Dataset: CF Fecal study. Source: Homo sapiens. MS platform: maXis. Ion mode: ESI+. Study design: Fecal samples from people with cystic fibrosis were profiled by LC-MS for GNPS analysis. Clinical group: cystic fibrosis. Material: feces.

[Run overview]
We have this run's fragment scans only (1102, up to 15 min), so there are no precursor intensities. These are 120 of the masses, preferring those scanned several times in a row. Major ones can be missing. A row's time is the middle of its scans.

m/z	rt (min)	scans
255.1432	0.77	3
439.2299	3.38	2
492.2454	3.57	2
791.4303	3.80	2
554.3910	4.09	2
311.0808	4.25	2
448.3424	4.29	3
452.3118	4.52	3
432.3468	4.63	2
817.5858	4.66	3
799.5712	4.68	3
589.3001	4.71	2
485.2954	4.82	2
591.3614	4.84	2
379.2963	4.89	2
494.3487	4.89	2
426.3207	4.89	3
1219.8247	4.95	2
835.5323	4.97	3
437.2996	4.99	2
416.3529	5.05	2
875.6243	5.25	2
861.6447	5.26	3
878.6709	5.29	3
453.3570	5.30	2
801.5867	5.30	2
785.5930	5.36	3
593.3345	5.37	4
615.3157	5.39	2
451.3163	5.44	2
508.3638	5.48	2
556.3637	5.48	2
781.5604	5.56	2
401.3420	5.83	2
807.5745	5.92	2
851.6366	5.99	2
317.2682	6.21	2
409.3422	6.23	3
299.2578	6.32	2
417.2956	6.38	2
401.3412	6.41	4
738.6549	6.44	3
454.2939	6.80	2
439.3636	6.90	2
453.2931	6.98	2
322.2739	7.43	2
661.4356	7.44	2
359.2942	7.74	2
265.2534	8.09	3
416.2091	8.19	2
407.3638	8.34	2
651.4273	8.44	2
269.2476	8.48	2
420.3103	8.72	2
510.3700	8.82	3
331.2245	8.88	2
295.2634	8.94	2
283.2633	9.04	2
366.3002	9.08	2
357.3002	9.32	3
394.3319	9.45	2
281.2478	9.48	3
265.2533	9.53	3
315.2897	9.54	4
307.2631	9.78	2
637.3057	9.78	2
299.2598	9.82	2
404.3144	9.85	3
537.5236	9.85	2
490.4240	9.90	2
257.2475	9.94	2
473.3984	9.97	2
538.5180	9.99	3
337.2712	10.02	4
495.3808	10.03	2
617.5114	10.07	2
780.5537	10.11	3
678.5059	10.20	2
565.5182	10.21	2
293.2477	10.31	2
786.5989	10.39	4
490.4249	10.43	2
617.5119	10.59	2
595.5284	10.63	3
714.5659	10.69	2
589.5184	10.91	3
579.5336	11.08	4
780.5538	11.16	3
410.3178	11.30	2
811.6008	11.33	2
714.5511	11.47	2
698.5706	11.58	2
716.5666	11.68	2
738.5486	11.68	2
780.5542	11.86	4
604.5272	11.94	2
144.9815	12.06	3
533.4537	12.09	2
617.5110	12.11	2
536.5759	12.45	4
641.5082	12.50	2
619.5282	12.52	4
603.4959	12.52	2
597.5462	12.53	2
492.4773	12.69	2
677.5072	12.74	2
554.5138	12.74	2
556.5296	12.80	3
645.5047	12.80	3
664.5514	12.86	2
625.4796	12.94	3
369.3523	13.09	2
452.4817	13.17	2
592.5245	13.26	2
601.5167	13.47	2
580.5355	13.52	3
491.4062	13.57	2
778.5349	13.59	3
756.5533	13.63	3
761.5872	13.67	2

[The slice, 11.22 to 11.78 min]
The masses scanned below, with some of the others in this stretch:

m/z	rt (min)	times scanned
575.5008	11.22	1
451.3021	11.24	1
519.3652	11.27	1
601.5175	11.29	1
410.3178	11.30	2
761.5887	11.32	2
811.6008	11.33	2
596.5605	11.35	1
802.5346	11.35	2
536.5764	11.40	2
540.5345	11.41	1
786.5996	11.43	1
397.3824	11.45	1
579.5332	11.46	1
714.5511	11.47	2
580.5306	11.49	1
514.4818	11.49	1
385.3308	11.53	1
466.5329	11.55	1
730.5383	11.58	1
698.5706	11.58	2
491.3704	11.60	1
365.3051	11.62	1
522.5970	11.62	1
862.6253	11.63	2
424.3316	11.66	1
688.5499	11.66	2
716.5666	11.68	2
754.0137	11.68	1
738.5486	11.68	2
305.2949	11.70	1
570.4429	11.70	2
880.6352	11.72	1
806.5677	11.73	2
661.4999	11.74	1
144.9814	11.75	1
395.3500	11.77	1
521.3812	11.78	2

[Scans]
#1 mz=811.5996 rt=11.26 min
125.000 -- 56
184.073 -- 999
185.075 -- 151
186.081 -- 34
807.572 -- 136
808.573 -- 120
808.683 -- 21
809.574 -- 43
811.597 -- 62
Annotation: Likely the lipid PC 38:4 (C46H84NO8P, [M+H]+). The selected precursor is its M+1 isotope peak. (p = 0.75)

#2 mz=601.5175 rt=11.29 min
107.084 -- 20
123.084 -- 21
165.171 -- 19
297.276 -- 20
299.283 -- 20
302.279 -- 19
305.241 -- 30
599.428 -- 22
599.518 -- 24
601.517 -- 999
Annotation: Ion formula probably C37H70NaO4+. Another ion of the same compound would help confirm this.

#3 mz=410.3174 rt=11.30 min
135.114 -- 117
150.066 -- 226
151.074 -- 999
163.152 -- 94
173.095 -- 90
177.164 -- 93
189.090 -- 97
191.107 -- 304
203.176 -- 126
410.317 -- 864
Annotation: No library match. Formula: undetermined.

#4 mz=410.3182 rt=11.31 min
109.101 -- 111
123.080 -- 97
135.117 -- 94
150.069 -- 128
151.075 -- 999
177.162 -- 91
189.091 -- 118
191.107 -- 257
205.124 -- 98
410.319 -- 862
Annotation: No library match. Tentative formulas, best first: C24H45NO2P+ 0.10. Small ions: 135.117 C10H15+, 123.080 C8H11O+, 109.101 C8H13+.

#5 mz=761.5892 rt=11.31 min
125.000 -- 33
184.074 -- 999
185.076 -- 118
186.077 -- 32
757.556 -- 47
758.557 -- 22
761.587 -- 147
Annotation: Likely the lipid PC 34:1 (C42H82NO8P, [M+H]+). The selected precursor is its M+1 isotope peak. (p = 0.85)

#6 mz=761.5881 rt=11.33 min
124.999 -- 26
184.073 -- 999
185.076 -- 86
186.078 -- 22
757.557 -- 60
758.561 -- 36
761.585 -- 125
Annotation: Likely the lipid PC 34:1 (C42H82NO8P, [M+H]+). The selected precursor is its M+1 isotope peak. (p = 0.76)

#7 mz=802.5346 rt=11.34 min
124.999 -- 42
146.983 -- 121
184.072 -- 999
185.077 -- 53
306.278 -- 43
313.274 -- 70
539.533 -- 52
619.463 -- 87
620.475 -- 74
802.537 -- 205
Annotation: The ion is C44H78NNaO8P+. (p = 0.96). Class: Glycerophospholipids. Another ion of the same compound would help confirm this.
Fragment ions: 146.983 = C4H4O4P+; 306.278 = C20H36NO+; 313.274 = C19H37O3+; 620.475 = C35H68NNaO4P+; 802.537 = C44H78NNaO8P+ precursor

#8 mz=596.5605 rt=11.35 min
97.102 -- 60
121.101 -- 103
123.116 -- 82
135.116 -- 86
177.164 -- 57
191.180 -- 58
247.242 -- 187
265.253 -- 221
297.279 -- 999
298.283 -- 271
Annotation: Ion C37H74NO4+, likely [M+NH4]+ of C37H70O4; structure open. (p = 0.79).
Fragment ions: 121.101 = C9H13+; 123.116 = C9H15+; 135.116 = C10H15+; 177.164 = C13H21+; 191.180 = C14H23+; 247.242 = C18H31+; 265.253 = C18H33O+; 297.279 = C19H37O2+

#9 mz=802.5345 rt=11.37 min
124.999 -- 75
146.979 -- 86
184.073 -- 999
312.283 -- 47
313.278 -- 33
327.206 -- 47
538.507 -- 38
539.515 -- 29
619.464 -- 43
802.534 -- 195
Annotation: Ion formula probably C46H77NO8P+. A better scan would help confirm this. (p = 0.67).
Fragment ions: 124.999 = C2H6O4P+; 184.073 = C5H15NO4P+; 327.206 = C18H32O3P+; 802.534 = C46H77NO8P+ precursor

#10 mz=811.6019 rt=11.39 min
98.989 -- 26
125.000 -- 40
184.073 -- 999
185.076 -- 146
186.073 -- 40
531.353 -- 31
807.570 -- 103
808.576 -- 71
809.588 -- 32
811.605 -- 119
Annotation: Likely the lipid PC 38:4 (C46H84NO8P, [M+H]+). The selected precursor is its M+1 isotope peak. (p = 0.86)

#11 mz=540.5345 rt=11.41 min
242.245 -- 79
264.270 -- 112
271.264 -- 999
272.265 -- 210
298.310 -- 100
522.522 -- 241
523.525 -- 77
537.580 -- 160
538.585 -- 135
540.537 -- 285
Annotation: The ion is C34H70NO3+. (p = 0.93).
Fragment ions: 271.264 = C17H35O2+; 298.310 = C19H40NO+; 522.522 = C34H68NO2+; 540.537 = C34H70NO3+ precursor

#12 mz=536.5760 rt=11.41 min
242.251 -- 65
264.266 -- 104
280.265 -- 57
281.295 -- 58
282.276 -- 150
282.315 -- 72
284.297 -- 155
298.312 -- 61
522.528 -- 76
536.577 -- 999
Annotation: Ion formula probably C36H74NO+.

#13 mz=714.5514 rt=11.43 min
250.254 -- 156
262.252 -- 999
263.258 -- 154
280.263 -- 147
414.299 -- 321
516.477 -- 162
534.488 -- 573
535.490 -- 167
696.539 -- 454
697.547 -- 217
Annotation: A weak lead: HexCer 34:2;O3, C40H75NO9, [M+H]+. (p = 0.57).
Fragment ions: 262.252 = C18H32N+; 280.263 = C18H34NO+; 516.477 = C34H62NO2+; 534.488 = C34H64NO3+; 696.539 = C40H74NO8+; 697.547 = C40H75NO8+•

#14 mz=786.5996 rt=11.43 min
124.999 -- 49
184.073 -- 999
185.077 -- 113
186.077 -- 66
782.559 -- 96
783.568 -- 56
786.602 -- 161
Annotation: phosphatidylcholine; PC 36:2; C44H84NO8P; [M+H]+.
Fragment ions: 124.999 = C2H6O4P+; 184.073 = C5H15NO4P+; 786.602 = C44H85NO8P+ precursor

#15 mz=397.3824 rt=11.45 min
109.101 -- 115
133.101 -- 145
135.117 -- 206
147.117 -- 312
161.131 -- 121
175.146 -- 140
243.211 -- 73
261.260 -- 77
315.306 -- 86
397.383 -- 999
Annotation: The ion is C29H49+. (p = 0.99). Class: Steroids and steroid derivatives.
Fragment ions: 109.101 = C8H13+; 133.101 = C10H13+; 135.117 = C10H15+; 147.117 = C11H15+; 161.131 = C12H17+; 243.211 = C18H27+; 397.383 = C29H49+ precursor
Structure candidates for C29H52O2 [M+H-2H2O]+, most likely first: CCC(CCC(C)C1CCC2C3CCC4CC(O)CCC4(C)C3CC(O)C12C)C(C)C (6%); Stigmastane-3,6-diol, CCC(CCC(C)C1CCC2C3CC(O)C4CC(O)CCC4(C)C3CCC12C)C(C)C (5%); not listed (89%)

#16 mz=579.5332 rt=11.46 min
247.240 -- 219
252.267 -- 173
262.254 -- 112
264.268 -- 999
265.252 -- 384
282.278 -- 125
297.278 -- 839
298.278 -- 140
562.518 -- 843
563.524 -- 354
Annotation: Ion formula probably C37H71O4+. A better scan would help confirm this. Much of the strong signal is not assigned to this ion.

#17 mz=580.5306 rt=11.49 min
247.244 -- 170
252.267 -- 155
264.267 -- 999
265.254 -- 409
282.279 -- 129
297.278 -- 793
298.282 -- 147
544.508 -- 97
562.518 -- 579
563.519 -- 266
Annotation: Ion C36H70NO4+, likely [M+H]+ of C36H69NO4; structure open. (p = 0.79).
Fragment ions: 252.267 = C17H34N+; 264.267 = C18H34N+; 282.279 = C18H36NO+; 297.278 = C19H37O2+; 544.508 = C36H66NO2+; 562.518 = C36H68NO3+

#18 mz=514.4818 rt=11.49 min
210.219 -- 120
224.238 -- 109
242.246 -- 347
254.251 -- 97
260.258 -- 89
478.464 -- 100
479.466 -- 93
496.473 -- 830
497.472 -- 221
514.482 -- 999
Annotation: A weak lead: Cer 31:0;O3, C31H63NO4, [M+H]+. (p = 0.62).
Fragment ions: 224.238 = C15H30N+; 260.258 = C15H34NO2+; 496.473 = C31H62NO3+; 514.482 = C31H64NO4+ precursor

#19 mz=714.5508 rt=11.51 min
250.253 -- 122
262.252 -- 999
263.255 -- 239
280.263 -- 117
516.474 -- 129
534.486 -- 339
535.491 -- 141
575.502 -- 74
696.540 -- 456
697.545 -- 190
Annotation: A weak lead: HexCer 34:2;O3, C40H75NO9, [M+H]+. (p = 0.50).
Fragment ions: 250.253 = C17H32N+; 262.252 = C18H32N+; 280.263 = C18H34NO+; 534.486 = C34H64NO3+; 575.502 = C37H67O4+; 696.540 = C40H74NO8+

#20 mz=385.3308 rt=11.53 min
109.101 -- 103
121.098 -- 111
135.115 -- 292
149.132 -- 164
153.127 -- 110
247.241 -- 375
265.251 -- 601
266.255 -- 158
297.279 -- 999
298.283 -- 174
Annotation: Ion C23H45O4+, likely [M+H]+ of C23H44O4; structure open. (p = 0.98). Class: Fatty Acyls.
Fragment ions: 109.101 = C8H13+; 149.132 = C11H17+; 153.127 = C10H17O+; 265.251 = C18H33O+; 297.279 = C19H37O2+
Structure candidates for C23H44O4 [M+H]+, most likely first: CCCCCCCCCC(CCCCCCCC(=O)OC)OC(=O)CCC (in silico) (15%); CCCCCCCCC(CCCCCCCCC(=O)OC)OC(=O)CCC (in silico) (3%); not listed (82%)

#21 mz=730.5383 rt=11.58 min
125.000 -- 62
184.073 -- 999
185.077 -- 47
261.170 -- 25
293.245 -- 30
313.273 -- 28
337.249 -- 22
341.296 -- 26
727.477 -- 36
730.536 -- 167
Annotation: Fragments are those of a phosphatidylcholine. Mass fits PC 32:2, C40H76NO8P, as [M+H]+.
Fragment ions: 125.000 = C2H6O4P+; 184.073 = C5H15NO4P+; 730.536 = C40H77NO8P+ precursor

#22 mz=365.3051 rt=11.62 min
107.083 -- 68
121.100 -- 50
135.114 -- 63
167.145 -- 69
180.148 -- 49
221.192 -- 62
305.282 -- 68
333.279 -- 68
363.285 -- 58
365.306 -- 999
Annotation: The ion is C23H41O3+.

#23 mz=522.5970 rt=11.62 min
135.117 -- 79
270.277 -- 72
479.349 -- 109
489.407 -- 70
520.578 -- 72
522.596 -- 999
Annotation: The ion is C36H76N+.

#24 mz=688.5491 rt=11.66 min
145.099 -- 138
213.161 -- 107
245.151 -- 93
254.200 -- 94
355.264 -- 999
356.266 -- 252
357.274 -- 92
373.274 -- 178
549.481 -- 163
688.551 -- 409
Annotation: The ion is C42H74NO6+. A better scan would help confirm this.

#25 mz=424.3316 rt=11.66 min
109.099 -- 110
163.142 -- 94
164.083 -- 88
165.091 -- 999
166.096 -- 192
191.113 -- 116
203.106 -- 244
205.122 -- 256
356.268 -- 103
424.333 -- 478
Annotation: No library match. Formula: undetermined. Precursor loses C5H8 to 356.268.

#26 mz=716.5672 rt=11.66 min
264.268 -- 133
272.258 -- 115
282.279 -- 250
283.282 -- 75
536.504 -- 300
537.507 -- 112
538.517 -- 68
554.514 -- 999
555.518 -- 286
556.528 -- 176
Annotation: [M+H-H2O]+ of HexCer 34:0;O4, C40H79NO10. (p = 0.95).
Fragment ions: 264.268 = C18H34N+; 272.258 = C16H34NO2+; 282.279 = C18H36NO+; 536.504 = C34H66NO3+; 538.517 = C34H68NO3+; 554.514 = C34H68NO4+; 556.528 = C34H70NO4+

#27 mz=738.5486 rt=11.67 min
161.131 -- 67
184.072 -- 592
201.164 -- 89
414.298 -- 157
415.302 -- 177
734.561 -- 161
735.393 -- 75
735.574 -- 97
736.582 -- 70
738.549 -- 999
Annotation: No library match. Tentative formulas, best first: C40H77NNaO9+ 0.09. Small ions: 161.131 C12H17+.

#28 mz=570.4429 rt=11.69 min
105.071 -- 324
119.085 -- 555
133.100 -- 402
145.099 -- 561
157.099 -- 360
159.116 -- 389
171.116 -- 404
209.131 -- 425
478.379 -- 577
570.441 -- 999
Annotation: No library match. Formula: undetermined. Small ions: 171.116 C13H15+, 159.116 C12H15+, 119.085 C9H11+.

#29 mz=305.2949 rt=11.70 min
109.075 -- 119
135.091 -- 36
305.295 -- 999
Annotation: Ion formula probably C20H37N2+. A better scan would help confirm this. (p = 0.86).
Fragment ions: 109.075 = C6H9N2+; 135.091 = C8H11N2+; 305.295 = C20H37N2+ precursor
Structure candidates for C20H36N2 [M+H]+, most likely first: 4-N-tetradecylbenzene-1,4-diamine, CCCCCCCCCCCCCCNc1ccc(N)cc1 (34%); not listed (66%)

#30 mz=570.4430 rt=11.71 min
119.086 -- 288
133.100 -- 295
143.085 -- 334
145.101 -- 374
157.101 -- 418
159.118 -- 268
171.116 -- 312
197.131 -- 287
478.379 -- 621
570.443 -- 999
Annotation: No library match. Tentative formulas, best first: C36H61NO2P+ 0.10. Small ions: 171.116 C13H15+, 157.101 C12H13+, 145.101 C11H13+, 143.085 C11H11+, 133.100 C10H13+, 119.086 C9H11+.

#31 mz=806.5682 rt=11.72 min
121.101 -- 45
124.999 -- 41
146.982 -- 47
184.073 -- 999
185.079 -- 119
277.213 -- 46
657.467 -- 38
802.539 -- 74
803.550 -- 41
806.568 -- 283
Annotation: Ion C46H81NO8P+, likely [M+H]+ of C46H80NO8P; structure open. (p = 0.92). Class: Glycerophospholipids.
Fragment ions: 121.101 = C9H13+; 124.999 = C2H6O4P+; 184.073 = C5H15NO4P+; 185.079 = C9H13O4+; 806.568 = C46H81NO8P+ precursor

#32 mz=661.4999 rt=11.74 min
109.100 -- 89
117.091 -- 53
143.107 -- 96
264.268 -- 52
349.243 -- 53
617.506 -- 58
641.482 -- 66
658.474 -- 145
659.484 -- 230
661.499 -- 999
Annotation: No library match. Tentative formulas, best first: C35H69N2O9+ 0.36. Precursor loses CO2 to 617.506. Small ions: 143.107 C8H15O2+, 117.091 C6H13O2+, 109.100 C8H13+.

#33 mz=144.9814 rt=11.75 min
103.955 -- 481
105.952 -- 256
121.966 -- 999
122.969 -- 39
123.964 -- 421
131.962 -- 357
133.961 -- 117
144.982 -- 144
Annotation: Reads as inorganic or metal-containing ion. (p = 0.80)

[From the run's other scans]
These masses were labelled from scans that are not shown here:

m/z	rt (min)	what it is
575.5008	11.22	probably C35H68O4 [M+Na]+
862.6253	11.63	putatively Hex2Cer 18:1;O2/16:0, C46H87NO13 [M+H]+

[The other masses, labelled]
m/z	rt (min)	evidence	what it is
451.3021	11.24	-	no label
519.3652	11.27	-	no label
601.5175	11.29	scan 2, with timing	probably [M+Na]+ of the molecule that gives 596.5605 (C37H70O4)
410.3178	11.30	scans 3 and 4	no label
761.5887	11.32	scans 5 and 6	perhaps an isotope peak of C42H83NO8P+
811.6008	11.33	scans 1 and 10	perhaps an isotope peak of C46H85NO8P+
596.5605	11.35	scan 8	probably C37H70O4 [M+NH4]+
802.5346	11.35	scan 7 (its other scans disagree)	probably C44H78NNaO8P+
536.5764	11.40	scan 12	tentatively C36H74NO+
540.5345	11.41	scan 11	C34H70NO3+
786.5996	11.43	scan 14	PC 36:2, C44H84NO8P [M+H]+
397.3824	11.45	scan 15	C29H49+
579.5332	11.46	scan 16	tentatively C37H71O4+ (the spectrum may be mixed)
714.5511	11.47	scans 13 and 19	tentatively HexCer 34:2;O3, C40H75NO9 [M+H]+
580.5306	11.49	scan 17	probably C36H69NO4 [M+H]+
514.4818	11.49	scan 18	tentatively Cer 31:0;O3, C31H63NO4 [M+H]+
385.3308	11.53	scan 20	probably C23H44O4 [M+H]+
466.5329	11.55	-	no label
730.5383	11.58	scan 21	PC 32:2, C40H76NO8P [M+H]+
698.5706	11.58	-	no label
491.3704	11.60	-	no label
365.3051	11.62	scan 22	probably C23H41O3+
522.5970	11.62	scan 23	probably C36H76N+
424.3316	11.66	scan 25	no label
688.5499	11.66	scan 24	probably C42H74NO6+
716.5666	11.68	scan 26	HexCer 34:0;O4, C40H79NO10 [M+H-H2O]+
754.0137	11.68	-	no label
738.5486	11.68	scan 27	no label
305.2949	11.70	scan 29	tentatively C20H37N2+
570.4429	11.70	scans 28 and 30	no label
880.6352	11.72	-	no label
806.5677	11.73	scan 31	probably C46H80NO8P [M+H]+
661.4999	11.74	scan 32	no label
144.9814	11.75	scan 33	probably an inorganic or metal-containing ion
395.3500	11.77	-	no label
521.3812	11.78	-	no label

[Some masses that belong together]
- At 11.35 min, 2 masses probably come from one molecule, C37H70O4: 596.5605 [M+NH4]+ and 601.5175 [M+Na]+.